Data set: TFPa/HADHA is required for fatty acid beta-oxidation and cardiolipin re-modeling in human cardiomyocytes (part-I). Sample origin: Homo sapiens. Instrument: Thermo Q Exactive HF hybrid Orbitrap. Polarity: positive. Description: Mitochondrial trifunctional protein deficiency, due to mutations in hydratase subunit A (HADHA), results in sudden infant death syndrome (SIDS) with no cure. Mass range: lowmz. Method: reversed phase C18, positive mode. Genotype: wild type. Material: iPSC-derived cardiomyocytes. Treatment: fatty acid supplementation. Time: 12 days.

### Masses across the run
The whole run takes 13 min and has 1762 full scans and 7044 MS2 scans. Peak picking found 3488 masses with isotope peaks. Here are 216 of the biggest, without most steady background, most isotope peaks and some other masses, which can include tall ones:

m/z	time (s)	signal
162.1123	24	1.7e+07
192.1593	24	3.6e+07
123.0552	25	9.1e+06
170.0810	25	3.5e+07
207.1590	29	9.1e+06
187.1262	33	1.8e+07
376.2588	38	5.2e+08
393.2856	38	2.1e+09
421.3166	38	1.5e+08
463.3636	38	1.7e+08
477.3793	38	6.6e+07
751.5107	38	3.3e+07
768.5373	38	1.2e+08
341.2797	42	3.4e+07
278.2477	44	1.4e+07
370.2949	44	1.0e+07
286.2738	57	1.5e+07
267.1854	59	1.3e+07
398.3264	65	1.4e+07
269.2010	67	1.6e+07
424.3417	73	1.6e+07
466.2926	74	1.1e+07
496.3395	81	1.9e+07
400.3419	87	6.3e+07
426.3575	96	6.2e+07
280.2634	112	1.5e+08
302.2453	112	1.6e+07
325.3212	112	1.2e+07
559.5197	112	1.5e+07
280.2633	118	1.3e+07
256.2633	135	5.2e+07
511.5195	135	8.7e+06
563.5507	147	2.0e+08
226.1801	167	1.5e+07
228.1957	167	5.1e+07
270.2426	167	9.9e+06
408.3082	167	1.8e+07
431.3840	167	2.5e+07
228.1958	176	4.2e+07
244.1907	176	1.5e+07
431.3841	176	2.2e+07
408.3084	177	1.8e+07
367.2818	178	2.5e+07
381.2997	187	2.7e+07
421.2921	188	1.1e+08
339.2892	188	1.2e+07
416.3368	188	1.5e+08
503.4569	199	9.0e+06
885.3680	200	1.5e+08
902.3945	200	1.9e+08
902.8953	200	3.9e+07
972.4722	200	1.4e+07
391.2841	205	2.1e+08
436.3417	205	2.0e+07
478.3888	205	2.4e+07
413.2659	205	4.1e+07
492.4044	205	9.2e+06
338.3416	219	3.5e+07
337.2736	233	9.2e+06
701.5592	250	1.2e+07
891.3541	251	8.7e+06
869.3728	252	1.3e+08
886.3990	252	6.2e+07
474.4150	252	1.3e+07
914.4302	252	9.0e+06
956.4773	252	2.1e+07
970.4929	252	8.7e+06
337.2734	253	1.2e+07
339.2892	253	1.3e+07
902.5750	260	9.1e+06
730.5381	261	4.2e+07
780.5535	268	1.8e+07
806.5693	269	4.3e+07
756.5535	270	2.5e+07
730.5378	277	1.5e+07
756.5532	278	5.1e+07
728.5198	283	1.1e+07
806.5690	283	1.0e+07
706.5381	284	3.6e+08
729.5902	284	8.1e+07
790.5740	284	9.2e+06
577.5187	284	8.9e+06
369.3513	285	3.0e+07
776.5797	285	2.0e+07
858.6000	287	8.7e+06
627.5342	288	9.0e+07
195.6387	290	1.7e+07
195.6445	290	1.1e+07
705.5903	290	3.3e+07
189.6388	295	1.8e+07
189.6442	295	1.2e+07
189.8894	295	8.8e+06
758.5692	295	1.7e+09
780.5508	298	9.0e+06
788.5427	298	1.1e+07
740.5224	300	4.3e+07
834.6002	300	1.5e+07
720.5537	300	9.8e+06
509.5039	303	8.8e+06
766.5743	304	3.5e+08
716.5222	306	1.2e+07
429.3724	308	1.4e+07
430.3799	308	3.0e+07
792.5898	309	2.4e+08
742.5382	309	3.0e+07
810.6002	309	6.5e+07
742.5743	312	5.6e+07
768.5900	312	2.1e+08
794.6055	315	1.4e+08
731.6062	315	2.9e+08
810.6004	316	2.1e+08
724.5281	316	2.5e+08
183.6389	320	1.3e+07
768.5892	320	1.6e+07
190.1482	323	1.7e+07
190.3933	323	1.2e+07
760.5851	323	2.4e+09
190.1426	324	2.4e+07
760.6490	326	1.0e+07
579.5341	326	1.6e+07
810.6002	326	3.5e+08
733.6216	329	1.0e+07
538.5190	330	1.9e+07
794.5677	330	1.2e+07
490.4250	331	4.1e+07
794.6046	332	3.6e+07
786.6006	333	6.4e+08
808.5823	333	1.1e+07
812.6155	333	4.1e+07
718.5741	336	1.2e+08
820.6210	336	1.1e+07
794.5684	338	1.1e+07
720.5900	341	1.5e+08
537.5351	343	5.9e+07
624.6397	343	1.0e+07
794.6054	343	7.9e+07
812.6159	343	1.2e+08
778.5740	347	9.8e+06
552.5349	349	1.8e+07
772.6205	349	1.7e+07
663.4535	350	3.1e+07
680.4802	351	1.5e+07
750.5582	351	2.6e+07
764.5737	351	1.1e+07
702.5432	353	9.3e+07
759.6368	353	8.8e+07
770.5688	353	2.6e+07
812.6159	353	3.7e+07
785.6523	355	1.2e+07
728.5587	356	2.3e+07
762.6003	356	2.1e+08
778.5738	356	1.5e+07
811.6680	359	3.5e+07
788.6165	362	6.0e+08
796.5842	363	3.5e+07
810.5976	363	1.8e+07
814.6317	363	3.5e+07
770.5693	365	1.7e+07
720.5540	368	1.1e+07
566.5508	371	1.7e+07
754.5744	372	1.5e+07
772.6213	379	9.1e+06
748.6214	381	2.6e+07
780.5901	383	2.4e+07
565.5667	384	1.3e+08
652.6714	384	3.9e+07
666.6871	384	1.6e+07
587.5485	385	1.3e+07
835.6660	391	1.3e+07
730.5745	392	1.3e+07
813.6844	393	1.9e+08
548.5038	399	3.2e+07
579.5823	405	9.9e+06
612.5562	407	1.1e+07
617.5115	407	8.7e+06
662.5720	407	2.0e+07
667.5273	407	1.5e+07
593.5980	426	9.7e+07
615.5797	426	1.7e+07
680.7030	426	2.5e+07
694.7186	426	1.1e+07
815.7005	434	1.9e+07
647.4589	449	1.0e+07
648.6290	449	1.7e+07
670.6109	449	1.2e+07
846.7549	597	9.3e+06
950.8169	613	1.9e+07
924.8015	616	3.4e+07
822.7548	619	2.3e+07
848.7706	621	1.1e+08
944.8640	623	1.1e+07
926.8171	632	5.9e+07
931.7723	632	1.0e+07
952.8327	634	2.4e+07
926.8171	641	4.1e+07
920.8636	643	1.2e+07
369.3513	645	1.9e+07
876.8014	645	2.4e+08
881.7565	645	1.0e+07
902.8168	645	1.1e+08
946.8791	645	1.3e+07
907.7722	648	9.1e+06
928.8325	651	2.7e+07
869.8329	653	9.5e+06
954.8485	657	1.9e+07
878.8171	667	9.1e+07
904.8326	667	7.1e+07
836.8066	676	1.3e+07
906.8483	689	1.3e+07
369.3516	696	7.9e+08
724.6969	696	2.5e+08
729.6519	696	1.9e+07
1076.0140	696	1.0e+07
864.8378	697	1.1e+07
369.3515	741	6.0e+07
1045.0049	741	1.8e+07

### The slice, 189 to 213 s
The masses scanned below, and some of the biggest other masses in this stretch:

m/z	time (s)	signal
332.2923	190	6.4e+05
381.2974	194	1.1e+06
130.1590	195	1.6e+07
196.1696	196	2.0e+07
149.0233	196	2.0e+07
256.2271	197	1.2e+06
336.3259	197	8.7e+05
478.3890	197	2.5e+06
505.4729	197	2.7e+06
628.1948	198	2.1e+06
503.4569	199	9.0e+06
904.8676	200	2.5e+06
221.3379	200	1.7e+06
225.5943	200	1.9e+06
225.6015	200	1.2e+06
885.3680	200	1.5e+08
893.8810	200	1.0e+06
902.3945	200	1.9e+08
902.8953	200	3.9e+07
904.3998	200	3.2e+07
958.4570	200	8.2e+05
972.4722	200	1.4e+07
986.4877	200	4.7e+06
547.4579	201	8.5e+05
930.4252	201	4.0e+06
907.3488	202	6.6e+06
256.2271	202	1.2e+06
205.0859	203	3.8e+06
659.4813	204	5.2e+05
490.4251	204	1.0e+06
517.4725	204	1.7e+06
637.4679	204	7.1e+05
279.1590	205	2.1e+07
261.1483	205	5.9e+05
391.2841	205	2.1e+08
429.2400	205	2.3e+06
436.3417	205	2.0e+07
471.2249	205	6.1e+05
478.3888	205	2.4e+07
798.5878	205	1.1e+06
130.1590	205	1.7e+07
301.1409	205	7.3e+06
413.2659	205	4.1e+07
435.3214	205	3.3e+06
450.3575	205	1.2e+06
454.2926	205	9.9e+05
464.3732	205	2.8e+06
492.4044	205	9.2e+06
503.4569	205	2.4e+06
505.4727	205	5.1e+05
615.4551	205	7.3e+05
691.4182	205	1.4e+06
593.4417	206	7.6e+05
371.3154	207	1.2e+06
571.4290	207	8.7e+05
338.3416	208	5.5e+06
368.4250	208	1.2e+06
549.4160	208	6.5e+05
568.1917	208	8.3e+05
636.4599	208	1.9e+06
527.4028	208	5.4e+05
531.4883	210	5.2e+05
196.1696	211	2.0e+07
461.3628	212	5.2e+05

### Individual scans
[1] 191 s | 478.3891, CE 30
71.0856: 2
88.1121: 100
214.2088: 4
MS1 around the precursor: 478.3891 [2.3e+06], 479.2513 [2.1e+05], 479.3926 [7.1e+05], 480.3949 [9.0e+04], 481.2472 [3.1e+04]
Composition C29H52NO4+; not identified further. Estimated probability 0.92. Likely class: Steroids and steroid derivatives.
Peak assignments:
- 88.1121 C5H14N+

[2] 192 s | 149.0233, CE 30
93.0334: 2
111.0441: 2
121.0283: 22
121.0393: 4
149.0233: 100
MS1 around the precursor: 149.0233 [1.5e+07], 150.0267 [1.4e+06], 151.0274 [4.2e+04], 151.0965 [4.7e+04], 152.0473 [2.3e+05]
Composition C8H5O3+; not identified further. Estimated probability 1.00.
Peak assignments:
- 93.0334 C6H5O+ (C2O2 lost)
- 121.0283 C7H5O2+ (CO lost)
- 149.0233 precursor

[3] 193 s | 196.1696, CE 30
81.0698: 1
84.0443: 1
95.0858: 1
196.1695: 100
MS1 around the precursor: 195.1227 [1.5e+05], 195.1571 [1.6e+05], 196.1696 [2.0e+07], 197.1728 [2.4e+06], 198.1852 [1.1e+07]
Composition C12H22NO+; not identified further. Estimated probability 1.00.
Peak assignments:
- 81.0698 C6H9+
- 84.0443 C4H6NO+
- 95.0858 C7H11+
- 196.1695 precursor

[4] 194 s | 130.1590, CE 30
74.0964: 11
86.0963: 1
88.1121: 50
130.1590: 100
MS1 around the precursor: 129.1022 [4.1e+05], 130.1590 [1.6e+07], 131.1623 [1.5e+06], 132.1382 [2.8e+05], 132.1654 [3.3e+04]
Composition C8H20N+; not identified further. Estimated probability 1.00.
Peak assignments:
- 74.0964 C4H12N+ (C4H8 lost)
- 88.1121 C5H14N+ (C3H6 lost)
- 130.1590 precursor

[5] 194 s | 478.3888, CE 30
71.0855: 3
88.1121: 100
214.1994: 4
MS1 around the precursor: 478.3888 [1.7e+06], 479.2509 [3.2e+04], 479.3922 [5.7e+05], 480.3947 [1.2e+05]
Composition C29H52NO4+; not identified further. Estimated probability 0.91. Likely class: Steroids and steroid derivatives.
Peak assignments:
- 88.1121 C5H14N+

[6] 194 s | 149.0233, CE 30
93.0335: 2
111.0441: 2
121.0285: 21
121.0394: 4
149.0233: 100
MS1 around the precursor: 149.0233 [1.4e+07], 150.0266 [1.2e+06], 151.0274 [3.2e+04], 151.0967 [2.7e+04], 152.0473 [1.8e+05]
Composition C8H5O3+; not identified further. Estimated probability 1.00.
Peak assignments:
- 93.0335 C6H5O+ (C2O2 lost)
- 121.0285 C7H5O2+ (CO lost)
- 149.0233 precursor

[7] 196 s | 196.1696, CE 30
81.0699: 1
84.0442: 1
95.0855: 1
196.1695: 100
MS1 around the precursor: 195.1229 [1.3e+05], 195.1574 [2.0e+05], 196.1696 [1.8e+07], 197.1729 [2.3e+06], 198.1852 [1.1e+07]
Composition C12H22NO+; not identified further. Estimated probability 1.00.
Peak assignments:
- 81.0699 C6H9+
- 84.0442 C4H6NO+
- 95.0855 C7H11+
- 196.1695 precursor

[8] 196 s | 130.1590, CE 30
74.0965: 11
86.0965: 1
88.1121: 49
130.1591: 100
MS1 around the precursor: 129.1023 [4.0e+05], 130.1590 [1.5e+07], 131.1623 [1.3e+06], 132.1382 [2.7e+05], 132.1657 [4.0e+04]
Composition C8H20N+; not identified further. Estimated probability 1.00. Likely class: Organonitrogen compounds.
Peak assignments:
- 74.0965 C4H12N+ (C4H8 lost)
- 88.1121 C5H14N+ (C3H6 lost)
- 130.1591 precursor

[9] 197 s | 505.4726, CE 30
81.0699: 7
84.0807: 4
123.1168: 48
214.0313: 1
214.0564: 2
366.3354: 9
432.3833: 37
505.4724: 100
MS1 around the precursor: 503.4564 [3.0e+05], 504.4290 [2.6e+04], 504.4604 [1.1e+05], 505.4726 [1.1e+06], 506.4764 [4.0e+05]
Best ion formula, uncertain: C32H61N2O2+. Estimated probability 0.82.
Peak assignments:
- 81.0699 C6H9+
- 84.0807 C5H10N+
- 123.1168 C9H15+
- 432.3833 C28H50NO2+ (C4H11N lost)
- 505.4724 precursor

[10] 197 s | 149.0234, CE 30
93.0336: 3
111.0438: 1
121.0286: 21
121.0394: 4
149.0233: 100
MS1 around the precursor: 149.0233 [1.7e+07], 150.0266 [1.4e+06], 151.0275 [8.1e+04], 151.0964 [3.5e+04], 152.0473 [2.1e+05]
Composition C8H5O3+; not identified further. Estimated probability 1.00.
Peak assignments:
- 93.0336 C6H5O+ (C2O2 lost)
- 121.0286 C7H5O2+ (CO lost)
- 149.0233 precursor

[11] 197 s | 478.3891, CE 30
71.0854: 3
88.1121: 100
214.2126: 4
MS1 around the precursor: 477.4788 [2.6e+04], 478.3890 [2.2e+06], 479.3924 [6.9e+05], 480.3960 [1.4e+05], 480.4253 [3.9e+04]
Composition C29H52NO4+; not identified further. Estimated probability 0.93. Likely class: Steroids and steroid derivatives.
Peak assignments:
- 88.1121 C5H14N+

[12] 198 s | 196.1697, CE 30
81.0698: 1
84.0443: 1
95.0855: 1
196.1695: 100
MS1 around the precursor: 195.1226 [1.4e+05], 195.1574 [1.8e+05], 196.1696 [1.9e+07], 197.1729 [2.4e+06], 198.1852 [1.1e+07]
Composition C12H22NO+; not identified further. Estimated probability 1.00.
Peak assignments:
- 81.0698 C6H9+
- 84.0443 C4H6NO+
- 95.0855 C7H11+
- 196.1695 precursor

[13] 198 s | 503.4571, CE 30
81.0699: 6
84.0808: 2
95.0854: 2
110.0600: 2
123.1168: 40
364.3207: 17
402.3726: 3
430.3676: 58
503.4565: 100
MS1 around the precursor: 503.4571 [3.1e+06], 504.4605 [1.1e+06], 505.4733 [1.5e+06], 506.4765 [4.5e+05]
Ion C32H59N2O2+; neutral C32H58N2O2, RDBE 5; structure open.
Peak assignments:
- 81.0699 C6H9+
- 123.1168 C9H15+
- 364.3207 C23H42NO2+
- 402.3726 C27H48NO+
- 430.3676 C28H48NO2+ (C4H11N lost)
- 503.4565 precursor

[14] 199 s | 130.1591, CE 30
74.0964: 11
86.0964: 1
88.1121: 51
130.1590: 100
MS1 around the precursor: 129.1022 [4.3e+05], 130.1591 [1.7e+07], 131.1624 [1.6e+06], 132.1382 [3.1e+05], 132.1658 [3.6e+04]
Composition C8H20N+; not identified further. Estimated probability 1.00. Likely class: Organonitrogen compounds.
Peak assignments:
- 74.0964 C4H12N+ (C4H8 lost)
- 88.1121 C5H14N+ (C3H6 lost)
- 130.1590 precursor

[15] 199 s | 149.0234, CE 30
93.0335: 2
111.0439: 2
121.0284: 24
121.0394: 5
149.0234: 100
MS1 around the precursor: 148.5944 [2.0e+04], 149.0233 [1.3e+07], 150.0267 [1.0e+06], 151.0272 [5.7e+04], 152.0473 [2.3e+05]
Composition C8H5O3+; not identified further. Estimated probability 1.00.
Peak assignments:
- 93.0335 C6H5O+ (C2O2 lost)
- 121.0284 C7H5O2+ (CO lost)
- 149.0234 precursor

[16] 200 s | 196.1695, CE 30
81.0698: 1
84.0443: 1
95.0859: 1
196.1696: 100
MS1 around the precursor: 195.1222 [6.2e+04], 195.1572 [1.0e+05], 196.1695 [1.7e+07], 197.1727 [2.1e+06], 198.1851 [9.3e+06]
Composition C12H22NO+; not identified further. Estimated probability 1.00.
Peak assignments:
- 81.0698 C6H9+
- 84.0443 C4H6NO+
- 95.0859 C7H11+
- 196.1696 precursor

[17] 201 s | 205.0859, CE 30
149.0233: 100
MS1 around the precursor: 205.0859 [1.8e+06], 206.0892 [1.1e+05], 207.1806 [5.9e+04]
Composition C12H13O3+; not identified further. Estimated probability 0.95.
Peak assignments:
- 149.0233 C8H5O3+ (C4H8 lost)

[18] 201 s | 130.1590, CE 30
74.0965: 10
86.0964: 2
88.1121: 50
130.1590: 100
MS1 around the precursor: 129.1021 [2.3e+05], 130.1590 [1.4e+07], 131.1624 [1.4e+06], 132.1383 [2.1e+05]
Composition C8H20N+; not identified further. Estimated probability 1.00. Likely class: Organonitrogen compounds.
Peak assignments:
- 74.0965 C4H12N+ (C4H8 lost)
- 86.0964 C5H12N+ (C3H8 lost)
- 88.1121 C5H14N+ (C3H6 lost)
- 130.1590 precursor

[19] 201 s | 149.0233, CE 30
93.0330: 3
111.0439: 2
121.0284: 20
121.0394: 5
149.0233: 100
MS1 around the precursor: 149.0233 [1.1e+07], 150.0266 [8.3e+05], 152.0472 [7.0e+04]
Composition C8H5O3+; not identified further. Estimated probability 1.00.
Peak assignments:
- 93.0330 C6H5O+ (C2O2 lost)
- 121.0284 C7H5O2+ (CO lost)
- 149.0233 precursor

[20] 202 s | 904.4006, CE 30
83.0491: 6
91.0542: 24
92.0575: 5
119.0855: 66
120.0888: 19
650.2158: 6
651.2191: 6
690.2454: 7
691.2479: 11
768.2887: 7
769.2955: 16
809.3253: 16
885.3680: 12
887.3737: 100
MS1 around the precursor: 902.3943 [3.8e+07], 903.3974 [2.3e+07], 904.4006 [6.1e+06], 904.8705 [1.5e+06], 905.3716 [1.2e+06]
Mass differences fit NH3 to 887.3737. Fragments with one fitting formula: 119.0855 C9H11+, 91.0542 C7H7+, 83.0491 C5H7O+.

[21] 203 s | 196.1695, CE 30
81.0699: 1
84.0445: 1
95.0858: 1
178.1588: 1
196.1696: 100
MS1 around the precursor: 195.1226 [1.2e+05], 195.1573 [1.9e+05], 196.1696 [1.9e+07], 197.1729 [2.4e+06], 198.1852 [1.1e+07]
Composition C12H22NO+; not identified further. Estimated probability 0.99.
Peak assignments:
- 81.0699 C6H9+
- 84.0445 C4H6NO+
- 95.0858 C7H11+
- 178.1588 C12H20N+ (H2O lost)
- 196.1696 precursor

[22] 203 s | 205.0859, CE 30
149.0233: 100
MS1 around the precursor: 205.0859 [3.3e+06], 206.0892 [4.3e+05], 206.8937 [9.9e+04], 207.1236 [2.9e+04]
Composition C12H13O3+; not identified further. Estimated probability 0.99.
Peak assignments:
- 149.0233 C8H5O3+ (C4H8 lost)

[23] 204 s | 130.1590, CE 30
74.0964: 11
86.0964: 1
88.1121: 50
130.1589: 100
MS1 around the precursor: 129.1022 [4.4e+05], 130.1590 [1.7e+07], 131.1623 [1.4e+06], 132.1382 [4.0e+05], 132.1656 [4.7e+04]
Composition C8H20N+; not identified further. Estimated probability 1.00. Likely class: Organonitrogen compounds.
Peak assignments:
- 74.0964 C4H12N+ (C4H8 lost)
- 88.1121 C5H14N+ (C3H6 lost)
- 130.1589 precursor

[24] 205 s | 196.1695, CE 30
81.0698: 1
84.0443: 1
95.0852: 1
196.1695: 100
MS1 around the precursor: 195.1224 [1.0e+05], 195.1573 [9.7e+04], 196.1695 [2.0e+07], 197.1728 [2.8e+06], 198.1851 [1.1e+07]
Composition C12H22NO+; not identified further. Estimated probability 1.00.
Peak assignments:
- 81.0698 C6H9+
- 84.0443 C4H6NO+
- 95.0852 C7H11+
- 196.1695 precursor

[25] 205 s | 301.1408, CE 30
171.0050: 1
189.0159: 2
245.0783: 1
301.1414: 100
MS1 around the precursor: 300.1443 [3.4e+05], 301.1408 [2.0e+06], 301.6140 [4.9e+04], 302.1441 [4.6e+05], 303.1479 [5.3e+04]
C16H22NaO4+; most likely C16H22O4 as [M+Na]+. No structure assigned. Estimated probability 0.96. Likely class: Benzene and substituted derivatives.
Peak assignments:
- 189.0159 C8H6NaO4+
- 245.0783 C12H14NaO4+ (C4H8 lost)
- 301.1414 precursor

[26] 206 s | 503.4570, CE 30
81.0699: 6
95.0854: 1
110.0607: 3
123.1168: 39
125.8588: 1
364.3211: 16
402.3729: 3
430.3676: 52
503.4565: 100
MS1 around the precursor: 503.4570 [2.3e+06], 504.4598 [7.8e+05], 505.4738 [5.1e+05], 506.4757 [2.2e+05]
Best formula C32H58N2O2 as [M+H]+; not identified further.
Peak assignments:
- 81.0699 C6H9+
- 110.0607 C6H8NO+
- 123.1168 C9H15+
- 364.3211 C23H42NO2+
- 402.3729 C27H48NO+
- 430.3676 C28H48NO2+ (C4H11N lost)
- 503.4565 precursor

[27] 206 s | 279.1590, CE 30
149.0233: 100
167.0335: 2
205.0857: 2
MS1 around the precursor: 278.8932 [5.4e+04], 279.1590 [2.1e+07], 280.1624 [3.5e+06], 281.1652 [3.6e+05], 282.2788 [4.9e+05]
Composition C16H23O4+; not identified further. Estimated probability 1.00. Likely class: Benzene and substituted derivatives.
Peak assignments:
- 149.0233 C8H5O3+
Ranked candidates for C16H22O4 [M+H]+:
- 32% Dibutyl phthalate, CCCCOC(=O)c1ccccc1C(=O)OCCCC
- 9% Octyl hydrogen phthalate, CCCCCCCCOC(=O)c1ccccc1C(=O)O
- 8% Diisobutyl phthalate, CC(C)COC(=O)c1ccccc1C(=O)OCC(C)C
- 51% none of these

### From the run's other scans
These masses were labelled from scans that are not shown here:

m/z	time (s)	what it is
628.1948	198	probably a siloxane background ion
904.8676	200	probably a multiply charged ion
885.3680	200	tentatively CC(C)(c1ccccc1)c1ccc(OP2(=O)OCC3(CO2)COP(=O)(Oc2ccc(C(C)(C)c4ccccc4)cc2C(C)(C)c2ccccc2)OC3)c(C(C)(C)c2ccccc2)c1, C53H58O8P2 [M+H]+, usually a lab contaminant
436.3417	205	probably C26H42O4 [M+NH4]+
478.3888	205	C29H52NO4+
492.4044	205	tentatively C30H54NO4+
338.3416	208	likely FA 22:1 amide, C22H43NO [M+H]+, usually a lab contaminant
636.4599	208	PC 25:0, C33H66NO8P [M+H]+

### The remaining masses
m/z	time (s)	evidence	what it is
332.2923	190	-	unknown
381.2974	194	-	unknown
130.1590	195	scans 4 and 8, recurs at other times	C8H20N+ (perhaps background, or a peak's tail)
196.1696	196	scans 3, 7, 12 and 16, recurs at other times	C12H22NO+ (perhaps background, or a peak's tail)
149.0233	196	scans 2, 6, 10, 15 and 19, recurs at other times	C8H5O3+ (perhaps background, or a peak's tail)
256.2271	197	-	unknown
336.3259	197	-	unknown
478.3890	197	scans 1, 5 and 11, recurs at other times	C29H52NO4+ (perhaps background, or a peak's tail)
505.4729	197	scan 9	tentatively C32H61N2O2+
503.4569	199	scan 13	C32H59N2O2+
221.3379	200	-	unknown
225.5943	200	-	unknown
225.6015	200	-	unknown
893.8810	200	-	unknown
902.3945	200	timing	probably [M+NH4]+ of the molecule that gives 885.3680 (C53H58O8P2), usually a lab contaminant
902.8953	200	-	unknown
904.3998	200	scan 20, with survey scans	probably an isotope peak of 902.3945
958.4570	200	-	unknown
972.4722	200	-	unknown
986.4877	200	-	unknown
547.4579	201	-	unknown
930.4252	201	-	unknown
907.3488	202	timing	probably [M+Na]+ of the molecule that gives 885.3680 (C53H58O8P2), usually a lab contaminant
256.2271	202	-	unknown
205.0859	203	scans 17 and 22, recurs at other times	C12H13O3+ (perhaps background, or a peak's tail)
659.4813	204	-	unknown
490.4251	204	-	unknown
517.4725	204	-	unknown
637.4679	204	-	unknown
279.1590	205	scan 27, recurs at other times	C16H23O4+ (perhaps background, or a peak's tail)
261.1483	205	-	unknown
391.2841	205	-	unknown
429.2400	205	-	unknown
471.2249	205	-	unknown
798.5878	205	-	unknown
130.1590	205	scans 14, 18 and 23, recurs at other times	C8H20N+ (perhaps background, or a peak's tail)
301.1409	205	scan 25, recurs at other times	probably C16H22O4 [M+Na]+ (perhaps background, or a peak's tail)
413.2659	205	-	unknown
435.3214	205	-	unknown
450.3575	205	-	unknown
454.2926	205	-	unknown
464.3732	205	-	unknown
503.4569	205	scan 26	probably C32H58N2O2 [M+H]+
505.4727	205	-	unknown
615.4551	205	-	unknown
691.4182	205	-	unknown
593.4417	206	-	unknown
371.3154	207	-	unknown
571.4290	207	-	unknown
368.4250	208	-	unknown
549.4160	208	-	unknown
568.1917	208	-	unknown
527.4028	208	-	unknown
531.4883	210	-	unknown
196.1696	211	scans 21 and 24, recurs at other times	C12H22NO+ (perhaps background, or a peak's tail)
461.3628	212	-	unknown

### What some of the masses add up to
- At 200 s, 3 masses probably come from one molecule, tentatively CC(C)(c1ccccc1)c1ccc(OP2(=O)OCC3(CO2)COP(=O)(Oc2ccc(C(C)(C)c4ccccc4)cc2C(C)(C)c2ccccc2)OC3)c(C(C)(C)c2ccccc2)c1 (C53H58O8P2), usually a lab contaminant: 885.3680 [M+H]+, 907.3488 [M+Na]+ and 902.3945 [M+NH4]+.